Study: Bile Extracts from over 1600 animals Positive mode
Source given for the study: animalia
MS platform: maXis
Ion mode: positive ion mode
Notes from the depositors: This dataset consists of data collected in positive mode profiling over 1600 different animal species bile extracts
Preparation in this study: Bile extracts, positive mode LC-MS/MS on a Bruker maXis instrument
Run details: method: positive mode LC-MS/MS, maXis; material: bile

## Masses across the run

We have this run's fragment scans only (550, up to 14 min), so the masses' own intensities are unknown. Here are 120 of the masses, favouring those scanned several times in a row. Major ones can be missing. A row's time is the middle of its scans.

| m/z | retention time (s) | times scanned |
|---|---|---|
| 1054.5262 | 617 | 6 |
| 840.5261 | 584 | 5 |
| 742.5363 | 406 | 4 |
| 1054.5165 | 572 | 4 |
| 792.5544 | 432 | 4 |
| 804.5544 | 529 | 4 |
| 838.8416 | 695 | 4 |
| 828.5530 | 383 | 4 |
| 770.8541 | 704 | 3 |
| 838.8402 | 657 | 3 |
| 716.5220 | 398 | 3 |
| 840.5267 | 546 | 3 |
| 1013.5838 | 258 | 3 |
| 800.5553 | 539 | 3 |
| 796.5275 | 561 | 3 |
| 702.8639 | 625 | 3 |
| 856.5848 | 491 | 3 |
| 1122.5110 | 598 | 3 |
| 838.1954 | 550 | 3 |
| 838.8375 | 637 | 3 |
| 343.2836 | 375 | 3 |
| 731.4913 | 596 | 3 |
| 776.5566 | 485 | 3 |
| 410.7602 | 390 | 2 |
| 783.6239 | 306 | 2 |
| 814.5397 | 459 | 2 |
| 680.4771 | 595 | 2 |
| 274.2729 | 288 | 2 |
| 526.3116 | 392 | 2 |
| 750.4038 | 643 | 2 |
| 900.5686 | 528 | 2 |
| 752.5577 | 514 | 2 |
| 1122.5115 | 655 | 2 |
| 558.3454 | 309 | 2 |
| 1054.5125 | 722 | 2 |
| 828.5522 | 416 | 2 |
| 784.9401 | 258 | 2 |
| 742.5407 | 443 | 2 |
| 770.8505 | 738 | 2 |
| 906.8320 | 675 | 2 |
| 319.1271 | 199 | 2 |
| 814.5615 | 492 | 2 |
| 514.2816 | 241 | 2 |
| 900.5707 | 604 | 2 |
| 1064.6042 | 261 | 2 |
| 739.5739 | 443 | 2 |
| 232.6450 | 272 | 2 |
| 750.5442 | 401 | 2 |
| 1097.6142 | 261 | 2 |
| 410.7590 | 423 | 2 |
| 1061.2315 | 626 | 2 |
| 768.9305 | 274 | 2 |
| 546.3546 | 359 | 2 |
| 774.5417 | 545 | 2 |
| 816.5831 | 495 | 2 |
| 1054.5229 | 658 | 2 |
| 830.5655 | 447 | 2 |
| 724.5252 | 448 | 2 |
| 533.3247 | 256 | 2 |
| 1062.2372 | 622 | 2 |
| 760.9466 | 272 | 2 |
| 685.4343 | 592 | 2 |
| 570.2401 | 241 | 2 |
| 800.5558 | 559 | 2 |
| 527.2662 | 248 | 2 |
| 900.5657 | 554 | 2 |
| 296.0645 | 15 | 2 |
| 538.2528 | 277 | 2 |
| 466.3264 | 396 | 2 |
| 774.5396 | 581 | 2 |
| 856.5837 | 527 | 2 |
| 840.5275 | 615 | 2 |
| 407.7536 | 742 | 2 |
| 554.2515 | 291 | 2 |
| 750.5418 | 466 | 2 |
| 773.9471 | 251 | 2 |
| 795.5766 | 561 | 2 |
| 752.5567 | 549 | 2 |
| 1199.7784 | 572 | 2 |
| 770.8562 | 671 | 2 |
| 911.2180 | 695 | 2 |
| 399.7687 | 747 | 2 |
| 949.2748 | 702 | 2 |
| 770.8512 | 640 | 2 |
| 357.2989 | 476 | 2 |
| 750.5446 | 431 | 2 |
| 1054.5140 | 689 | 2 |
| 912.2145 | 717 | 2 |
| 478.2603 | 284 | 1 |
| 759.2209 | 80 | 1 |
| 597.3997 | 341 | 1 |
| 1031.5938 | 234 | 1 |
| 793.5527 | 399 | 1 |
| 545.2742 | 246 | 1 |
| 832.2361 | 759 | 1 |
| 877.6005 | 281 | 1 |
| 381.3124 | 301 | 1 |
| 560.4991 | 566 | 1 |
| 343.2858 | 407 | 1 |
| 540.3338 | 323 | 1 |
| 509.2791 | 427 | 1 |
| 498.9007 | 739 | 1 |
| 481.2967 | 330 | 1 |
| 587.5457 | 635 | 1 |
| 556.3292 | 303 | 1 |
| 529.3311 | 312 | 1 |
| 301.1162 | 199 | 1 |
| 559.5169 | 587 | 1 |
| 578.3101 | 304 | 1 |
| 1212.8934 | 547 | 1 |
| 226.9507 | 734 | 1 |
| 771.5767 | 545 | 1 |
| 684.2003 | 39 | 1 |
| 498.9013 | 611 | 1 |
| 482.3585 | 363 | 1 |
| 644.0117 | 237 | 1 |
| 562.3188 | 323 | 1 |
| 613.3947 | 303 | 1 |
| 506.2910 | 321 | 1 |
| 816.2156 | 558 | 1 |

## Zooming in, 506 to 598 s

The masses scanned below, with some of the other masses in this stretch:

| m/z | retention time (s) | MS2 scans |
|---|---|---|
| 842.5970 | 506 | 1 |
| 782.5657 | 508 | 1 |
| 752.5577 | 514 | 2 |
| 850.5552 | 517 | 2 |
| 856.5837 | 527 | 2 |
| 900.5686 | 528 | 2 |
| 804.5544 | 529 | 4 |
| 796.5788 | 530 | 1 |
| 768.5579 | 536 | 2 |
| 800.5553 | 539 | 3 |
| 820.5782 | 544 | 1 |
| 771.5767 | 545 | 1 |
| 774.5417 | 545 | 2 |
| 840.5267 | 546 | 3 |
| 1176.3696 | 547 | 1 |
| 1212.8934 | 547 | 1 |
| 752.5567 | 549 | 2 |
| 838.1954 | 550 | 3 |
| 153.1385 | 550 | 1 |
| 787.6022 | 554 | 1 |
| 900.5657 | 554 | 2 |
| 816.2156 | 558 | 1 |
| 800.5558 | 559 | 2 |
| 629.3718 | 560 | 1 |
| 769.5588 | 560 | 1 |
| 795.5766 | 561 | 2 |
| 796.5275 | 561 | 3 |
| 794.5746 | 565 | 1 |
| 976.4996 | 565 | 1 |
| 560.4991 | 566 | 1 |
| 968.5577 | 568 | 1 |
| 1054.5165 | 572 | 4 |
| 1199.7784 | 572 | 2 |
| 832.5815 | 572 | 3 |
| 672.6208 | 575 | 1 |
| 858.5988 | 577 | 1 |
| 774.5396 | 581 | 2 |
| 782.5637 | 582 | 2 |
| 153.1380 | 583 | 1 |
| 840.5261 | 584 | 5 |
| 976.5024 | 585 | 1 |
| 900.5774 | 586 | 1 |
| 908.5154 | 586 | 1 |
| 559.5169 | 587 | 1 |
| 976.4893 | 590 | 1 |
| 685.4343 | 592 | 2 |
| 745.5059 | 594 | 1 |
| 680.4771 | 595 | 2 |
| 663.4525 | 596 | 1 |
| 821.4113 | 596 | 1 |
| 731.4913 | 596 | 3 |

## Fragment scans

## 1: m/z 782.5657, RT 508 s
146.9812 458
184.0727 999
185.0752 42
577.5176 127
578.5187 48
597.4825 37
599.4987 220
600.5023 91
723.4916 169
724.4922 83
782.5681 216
Assigned ions: 723.4916 C39H73NaO8P+, 146.9812 C2H5NaO4P+. Composition C42H82NNaO8P+; not identified further.

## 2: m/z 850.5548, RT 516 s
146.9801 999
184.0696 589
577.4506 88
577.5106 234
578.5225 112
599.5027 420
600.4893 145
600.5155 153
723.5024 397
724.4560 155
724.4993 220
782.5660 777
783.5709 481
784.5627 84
Ion formula probably C45H82NNaO10P+. This ion alone may not settle the call.

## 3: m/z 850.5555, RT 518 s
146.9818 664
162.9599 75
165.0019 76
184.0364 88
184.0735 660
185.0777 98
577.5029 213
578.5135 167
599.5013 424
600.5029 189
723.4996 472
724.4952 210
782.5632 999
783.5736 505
Ion formula probably C45H82NNaO10P+. This ion alone may not settle the call.

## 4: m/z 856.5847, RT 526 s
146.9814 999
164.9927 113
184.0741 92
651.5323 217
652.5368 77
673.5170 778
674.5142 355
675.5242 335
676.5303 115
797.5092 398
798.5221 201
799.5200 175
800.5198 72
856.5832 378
Precursor loses C3H9N to 797.5092. Tentatively the lipid PC 40:6 (C48H84NO8P, [M+Na]+). A better scan would help confirm this.

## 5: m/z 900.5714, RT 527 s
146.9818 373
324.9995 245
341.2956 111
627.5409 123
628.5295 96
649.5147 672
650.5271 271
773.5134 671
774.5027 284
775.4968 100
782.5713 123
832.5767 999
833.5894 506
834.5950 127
Ion formula probably C49H84NNaO10P+. This ion alone may not settle the call.

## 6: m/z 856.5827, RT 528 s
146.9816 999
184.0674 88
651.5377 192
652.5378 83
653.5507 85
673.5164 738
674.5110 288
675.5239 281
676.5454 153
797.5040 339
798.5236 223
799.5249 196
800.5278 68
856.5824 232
Assigned product ions: 799.5249 C45H77NaO8P+, 797.5040 C45H75NaO8P+, 146.9816 C2H5NaO4P+. Ion C48H84NNaO8P+, likely [M+Na]+ of C48H84NO8P; structure open.

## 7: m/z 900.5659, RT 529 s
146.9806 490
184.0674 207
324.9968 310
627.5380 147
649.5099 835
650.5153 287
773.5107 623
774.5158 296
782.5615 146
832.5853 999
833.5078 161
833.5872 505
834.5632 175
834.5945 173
Ion formula probably C49H84NNaO10P+. This ion alone may not settle the call.

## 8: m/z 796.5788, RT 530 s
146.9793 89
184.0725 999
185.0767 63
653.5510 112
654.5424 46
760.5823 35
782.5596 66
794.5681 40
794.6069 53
Ion formula probably C45H83NO8P+.

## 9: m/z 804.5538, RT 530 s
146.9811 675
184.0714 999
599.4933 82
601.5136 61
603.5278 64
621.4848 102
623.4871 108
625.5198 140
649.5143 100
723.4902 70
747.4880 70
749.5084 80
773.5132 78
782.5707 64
Assigned product ions: 773.5132 C45H74O8P+, 749.5084 C43H74O8P+. Probably PC 38:7, C46H78NO8P, as [M+H]+.

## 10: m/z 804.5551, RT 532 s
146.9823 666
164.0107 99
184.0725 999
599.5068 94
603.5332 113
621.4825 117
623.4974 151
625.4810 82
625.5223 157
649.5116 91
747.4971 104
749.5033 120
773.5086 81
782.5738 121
Ion C46H79NO8P+, likely [M+H]+ of C46H78NO8P; structure open. A better scan would help confirm this.

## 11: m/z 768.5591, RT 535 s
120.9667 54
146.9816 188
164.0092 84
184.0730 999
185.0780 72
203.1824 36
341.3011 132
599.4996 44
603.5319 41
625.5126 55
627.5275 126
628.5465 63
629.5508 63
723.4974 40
Ion formula probably C43H79NO8P+. A better scan would help confirm this.

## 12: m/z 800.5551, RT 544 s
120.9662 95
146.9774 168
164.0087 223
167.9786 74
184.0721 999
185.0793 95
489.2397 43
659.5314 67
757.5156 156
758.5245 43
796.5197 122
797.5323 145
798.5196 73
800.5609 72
Peaks explained: 757.5156 C43H75NaO7P+, 489.2397 C25H39NaO6P+. Ion formula probably C45H80NNaO7P+.

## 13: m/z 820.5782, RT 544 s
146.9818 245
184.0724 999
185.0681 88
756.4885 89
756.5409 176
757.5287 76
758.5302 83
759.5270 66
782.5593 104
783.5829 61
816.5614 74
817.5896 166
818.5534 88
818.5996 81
Fragments: 782.5593 C44H81NO8P+, 759.5270 C45H76O7P+. Ion formula probably C47H83NO8P+.

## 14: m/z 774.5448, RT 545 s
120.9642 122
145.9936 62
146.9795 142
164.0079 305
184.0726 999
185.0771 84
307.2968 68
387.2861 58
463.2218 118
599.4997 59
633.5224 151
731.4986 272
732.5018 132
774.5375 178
Precursor loses C2H8NO4P to 633.5224. Ion formula probably C43H78NNaO7P+. This ion alone may not settle the call.

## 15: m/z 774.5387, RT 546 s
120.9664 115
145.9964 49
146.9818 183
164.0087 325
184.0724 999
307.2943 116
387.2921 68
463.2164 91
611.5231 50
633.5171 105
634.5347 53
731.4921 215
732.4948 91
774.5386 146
Composition C43H78NNaO7P+; not identified further. Class: Glycerophospholipids. This ion alone may not settle the call.

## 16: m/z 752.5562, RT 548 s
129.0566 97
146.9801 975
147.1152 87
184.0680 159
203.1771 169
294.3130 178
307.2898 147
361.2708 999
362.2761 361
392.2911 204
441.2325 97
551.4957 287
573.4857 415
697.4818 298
Peaks explained: 573.4857 C37H65O4+, 361.2708 C23H37O3+, 294.3130 C20H40N+. Composition C43H79NO7P+; not identified further.

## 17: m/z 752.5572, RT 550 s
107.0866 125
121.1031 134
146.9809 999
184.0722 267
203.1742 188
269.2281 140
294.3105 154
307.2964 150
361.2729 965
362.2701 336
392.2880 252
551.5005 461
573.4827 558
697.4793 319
Assigned product ions: 551.5005 C35H67O4+, 362.2701 C22H36NO3+, 361.2729 C23H37O3+. Ion formula probably C43H79NO7P+.

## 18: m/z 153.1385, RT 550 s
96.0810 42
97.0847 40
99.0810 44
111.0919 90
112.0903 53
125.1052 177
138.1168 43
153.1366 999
Composition C9H17N2+; not identified further.

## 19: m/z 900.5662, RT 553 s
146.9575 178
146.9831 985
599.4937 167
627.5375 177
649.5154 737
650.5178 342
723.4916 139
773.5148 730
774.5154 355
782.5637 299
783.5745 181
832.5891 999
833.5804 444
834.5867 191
Ion formula probably C49H84NNaO10P+. This ion alone may not settle the call.

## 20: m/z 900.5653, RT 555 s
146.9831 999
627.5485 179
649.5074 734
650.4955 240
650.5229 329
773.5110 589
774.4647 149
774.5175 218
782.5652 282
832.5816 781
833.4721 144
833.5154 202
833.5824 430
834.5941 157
Ion formula probably C49H84NNaO10P+. This ion alone may not settle the call.

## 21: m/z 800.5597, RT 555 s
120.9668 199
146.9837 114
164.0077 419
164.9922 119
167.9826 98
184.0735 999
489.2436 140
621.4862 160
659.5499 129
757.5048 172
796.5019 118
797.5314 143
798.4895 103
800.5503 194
Ion formula probably C47H79NO7P+. This ion alone may not settle the call.

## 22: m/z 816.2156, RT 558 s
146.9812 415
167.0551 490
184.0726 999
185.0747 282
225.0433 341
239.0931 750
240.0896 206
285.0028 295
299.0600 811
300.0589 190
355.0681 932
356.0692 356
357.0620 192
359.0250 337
Likely siloxane background ion.

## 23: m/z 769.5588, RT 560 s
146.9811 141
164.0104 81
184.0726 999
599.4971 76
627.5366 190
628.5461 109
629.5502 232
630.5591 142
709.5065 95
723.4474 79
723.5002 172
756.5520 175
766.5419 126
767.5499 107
Precursor loses C2H8NO4P to 628.5461. Ion formula probably C43H79NO8P+. What was isolated is the M+1 isotope of that ion.

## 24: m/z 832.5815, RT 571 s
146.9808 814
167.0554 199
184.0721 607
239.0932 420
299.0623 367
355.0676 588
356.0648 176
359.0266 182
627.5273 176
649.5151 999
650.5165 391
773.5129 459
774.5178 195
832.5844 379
Precursor loses C3H9N to 773.5129. Ion C48H83NO8P+, likely [M+H]+ of C48H82NO8P; structure open. Class: Glycerophospholipids.

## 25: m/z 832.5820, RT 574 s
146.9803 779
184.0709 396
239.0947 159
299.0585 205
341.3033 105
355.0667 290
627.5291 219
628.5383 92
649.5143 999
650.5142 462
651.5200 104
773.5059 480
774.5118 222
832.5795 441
Precursor loses C3H9N to 773.5059. Assigned product ions: 773.5059 C43H75NaO8P+, 341.3033 C21H41O3+, 146.9803 C2H5NaO4P+. Ion formula probably C46H84NNaO8P+.

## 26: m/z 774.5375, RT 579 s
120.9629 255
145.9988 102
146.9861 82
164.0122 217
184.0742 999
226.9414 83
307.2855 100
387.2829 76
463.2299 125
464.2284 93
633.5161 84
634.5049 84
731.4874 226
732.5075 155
Ion formula probably C45H77NO7P+. A better scan would help confirm this.

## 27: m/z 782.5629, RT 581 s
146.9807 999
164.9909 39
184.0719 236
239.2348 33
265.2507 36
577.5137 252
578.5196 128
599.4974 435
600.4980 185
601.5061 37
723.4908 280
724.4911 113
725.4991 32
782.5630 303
Fragment formulas: 723.4908 C39H73NaO8P+, 146.9807 C2H5NaO4P+. Composition C42H82NNaO8P+; not identified further.

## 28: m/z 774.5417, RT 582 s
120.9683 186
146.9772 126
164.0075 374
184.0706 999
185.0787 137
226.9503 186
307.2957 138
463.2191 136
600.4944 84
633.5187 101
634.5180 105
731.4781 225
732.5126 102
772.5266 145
Precursor loses C2H8NO4P to 633.5187. Fragment formulas: 463.2191 C25H36O6P+, 307.2957 C21H39O+, 185.0787 C9H13O4+, 120.9683 C2H2O4P+. Ion formula probably C45H77NO7P+.

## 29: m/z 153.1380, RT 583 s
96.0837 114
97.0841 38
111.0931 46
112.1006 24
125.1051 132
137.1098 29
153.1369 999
Composition C9H17N2+; not identified further. A better scan would help confirm this.

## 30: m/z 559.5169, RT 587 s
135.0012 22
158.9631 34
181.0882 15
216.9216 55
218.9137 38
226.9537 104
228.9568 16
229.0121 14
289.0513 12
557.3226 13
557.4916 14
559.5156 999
Likely inorganic or metal-containing ion.

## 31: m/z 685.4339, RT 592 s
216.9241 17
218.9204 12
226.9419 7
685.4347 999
Composition C42H63NaO4P+; not identified further. This ion alone may not settle the call.

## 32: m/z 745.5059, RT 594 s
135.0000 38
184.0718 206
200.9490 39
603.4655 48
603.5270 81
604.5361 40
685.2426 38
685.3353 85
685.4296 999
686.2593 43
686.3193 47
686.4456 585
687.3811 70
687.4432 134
Ion formula probably C39H74N2O9P+. A better scan would help confirm this.

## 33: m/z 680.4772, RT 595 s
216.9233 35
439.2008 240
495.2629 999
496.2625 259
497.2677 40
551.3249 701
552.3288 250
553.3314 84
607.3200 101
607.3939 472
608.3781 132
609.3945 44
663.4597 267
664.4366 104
Assigned product ions: 663.4597 C42H64O4P+, 607.3939 C38H56O4P+, 551.3249 C34H48O4P+, 496.2625 C29H39NO4P+, 495.2629 C30H40O4P+, 439.2008 C26H32O4P+. Ion formula probably C42H67NO4P+.

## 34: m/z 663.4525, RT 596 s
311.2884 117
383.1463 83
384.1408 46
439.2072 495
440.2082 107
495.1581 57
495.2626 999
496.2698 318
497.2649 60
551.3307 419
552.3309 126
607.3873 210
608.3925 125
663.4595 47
Peaks explained: 607.3873 C38H56O4P+, 551.3307 C34H48O4P+, 495.2626 C30H40O4P+, 439.2072 C26H32O4P+. [M+H]+ of Tris(2,4-di-tert-butylphenyl)phosphate (C42H63O4P); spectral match. CC(C)(C)c1ccc(OP(=O)(Oc2ccc(C(C)(C)C)cc2C(C)(C)C)Oc2ccc(C(C)(C)C)cc2C(C)(C)C)c(C(C)(C)C)c1 No standard was run, so an isomer is possible.

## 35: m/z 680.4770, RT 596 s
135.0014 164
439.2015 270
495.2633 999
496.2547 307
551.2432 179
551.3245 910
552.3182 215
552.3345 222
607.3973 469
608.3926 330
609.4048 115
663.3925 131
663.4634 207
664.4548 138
Appears at about the same time as scan 34, and together they fit one molecule, C42H63O4P, as [M+H]+ there and [M+NH4]+ here. That would make the ion C42H67NO4P+.

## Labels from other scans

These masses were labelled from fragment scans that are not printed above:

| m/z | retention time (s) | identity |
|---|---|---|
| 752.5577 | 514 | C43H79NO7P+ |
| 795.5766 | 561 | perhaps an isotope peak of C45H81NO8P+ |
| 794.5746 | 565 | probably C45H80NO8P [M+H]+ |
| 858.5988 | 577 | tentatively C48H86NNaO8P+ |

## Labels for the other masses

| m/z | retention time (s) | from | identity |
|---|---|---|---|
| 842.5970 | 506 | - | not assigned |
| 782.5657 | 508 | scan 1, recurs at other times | C42H82NNaO8P+ (perhaps background, or a peak's tail) |
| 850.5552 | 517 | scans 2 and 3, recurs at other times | tentatively C45H82NNaO10P+ (perhaps background, or a peak's tail) |
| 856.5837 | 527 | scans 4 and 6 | tentatively PC 40:6, C48H84NO8P [M+Na]+ |
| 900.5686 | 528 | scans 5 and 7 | tentatively C49H84NNaO10P+ |
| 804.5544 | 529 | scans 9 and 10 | likely PC 38:7, C46H78NO8P [M+H]+ |
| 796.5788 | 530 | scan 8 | tentatively C45H83NO8P+ |
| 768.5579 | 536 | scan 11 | tentatively C43H79NO8P+ |
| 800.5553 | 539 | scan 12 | tentatively C45H80NNaO7P+ |
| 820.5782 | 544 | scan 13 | tentatively C47H83NO8P+ |
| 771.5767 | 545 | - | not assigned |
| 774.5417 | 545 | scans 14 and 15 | tentatively C43H78NNaO7P+ |
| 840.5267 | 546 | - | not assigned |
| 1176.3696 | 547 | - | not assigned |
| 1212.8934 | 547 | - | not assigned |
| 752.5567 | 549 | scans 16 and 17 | C43H79NO7P+ |
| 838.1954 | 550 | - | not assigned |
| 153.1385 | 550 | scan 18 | C9H17N2+ |
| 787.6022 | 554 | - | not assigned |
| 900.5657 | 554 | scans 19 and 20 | tentatively C49H84NNaO10P+ |
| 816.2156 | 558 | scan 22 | probably a siloxane background ion |
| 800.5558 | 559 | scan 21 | tentatively C47H79NO7P+ |
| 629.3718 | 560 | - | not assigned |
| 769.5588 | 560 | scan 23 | perhaps an isotope peak of C43H79NO8P+ |
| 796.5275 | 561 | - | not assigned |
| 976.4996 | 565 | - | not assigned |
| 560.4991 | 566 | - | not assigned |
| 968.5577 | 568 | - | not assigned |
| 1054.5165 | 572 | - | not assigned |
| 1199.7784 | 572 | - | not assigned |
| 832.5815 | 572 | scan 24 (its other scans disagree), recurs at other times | probably C48H82NO8P [M+H]+ (perhaps background, or a peak's tail) |
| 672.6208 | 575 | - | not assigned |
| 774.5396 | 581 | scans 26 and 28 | tentatively C45H77NO7P+ |
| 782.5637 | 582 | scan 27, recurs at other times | C42H82NNaO8P+ (perhaps background, or a peak's tail) |
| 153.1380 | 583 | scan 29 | probably C9H17N2+ |
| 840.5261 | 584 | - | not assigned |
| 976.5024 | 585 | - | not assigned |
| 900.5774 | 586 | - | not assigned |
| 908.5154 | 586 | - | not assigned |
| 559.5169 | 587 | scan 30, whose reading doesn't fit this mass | not assigned |
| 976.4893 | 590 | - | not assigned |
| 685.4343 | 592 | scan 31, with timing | probably [M+Na]+ of the molecule that gives 663.4525 (putatively Tris(2,4-di-tert-butylphenyl)phosphate), usually a lab contaminant |
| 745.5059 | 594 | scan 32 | tentatively C39H74N2O9P+ |
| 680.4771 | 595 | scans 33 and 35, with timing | probably [M+NH4]+ of the molecule that gives 663.4525 (putatively Tris(2,4-di-tert-butylphenyl)phosphate), usually a lab contaminant |
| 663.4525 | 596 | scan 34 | putatively Tris(2,4-di-tert-butylphenyl)phosphate, C42H63O4P [M+H]+, usually a lab contaminant |
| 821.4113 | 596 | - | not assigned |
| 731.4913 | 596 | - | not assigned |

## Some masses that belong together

- At 596 s, 3 masses probably come from one molecule, putatively Tris(2,4-di-tert-butylphenyl)phosphate (C42H63O4P), usually a lab contaminant: 663.4525 [M+H]+, 685.4343 [M+Na]+ and 680.4771 [M+NH4]+.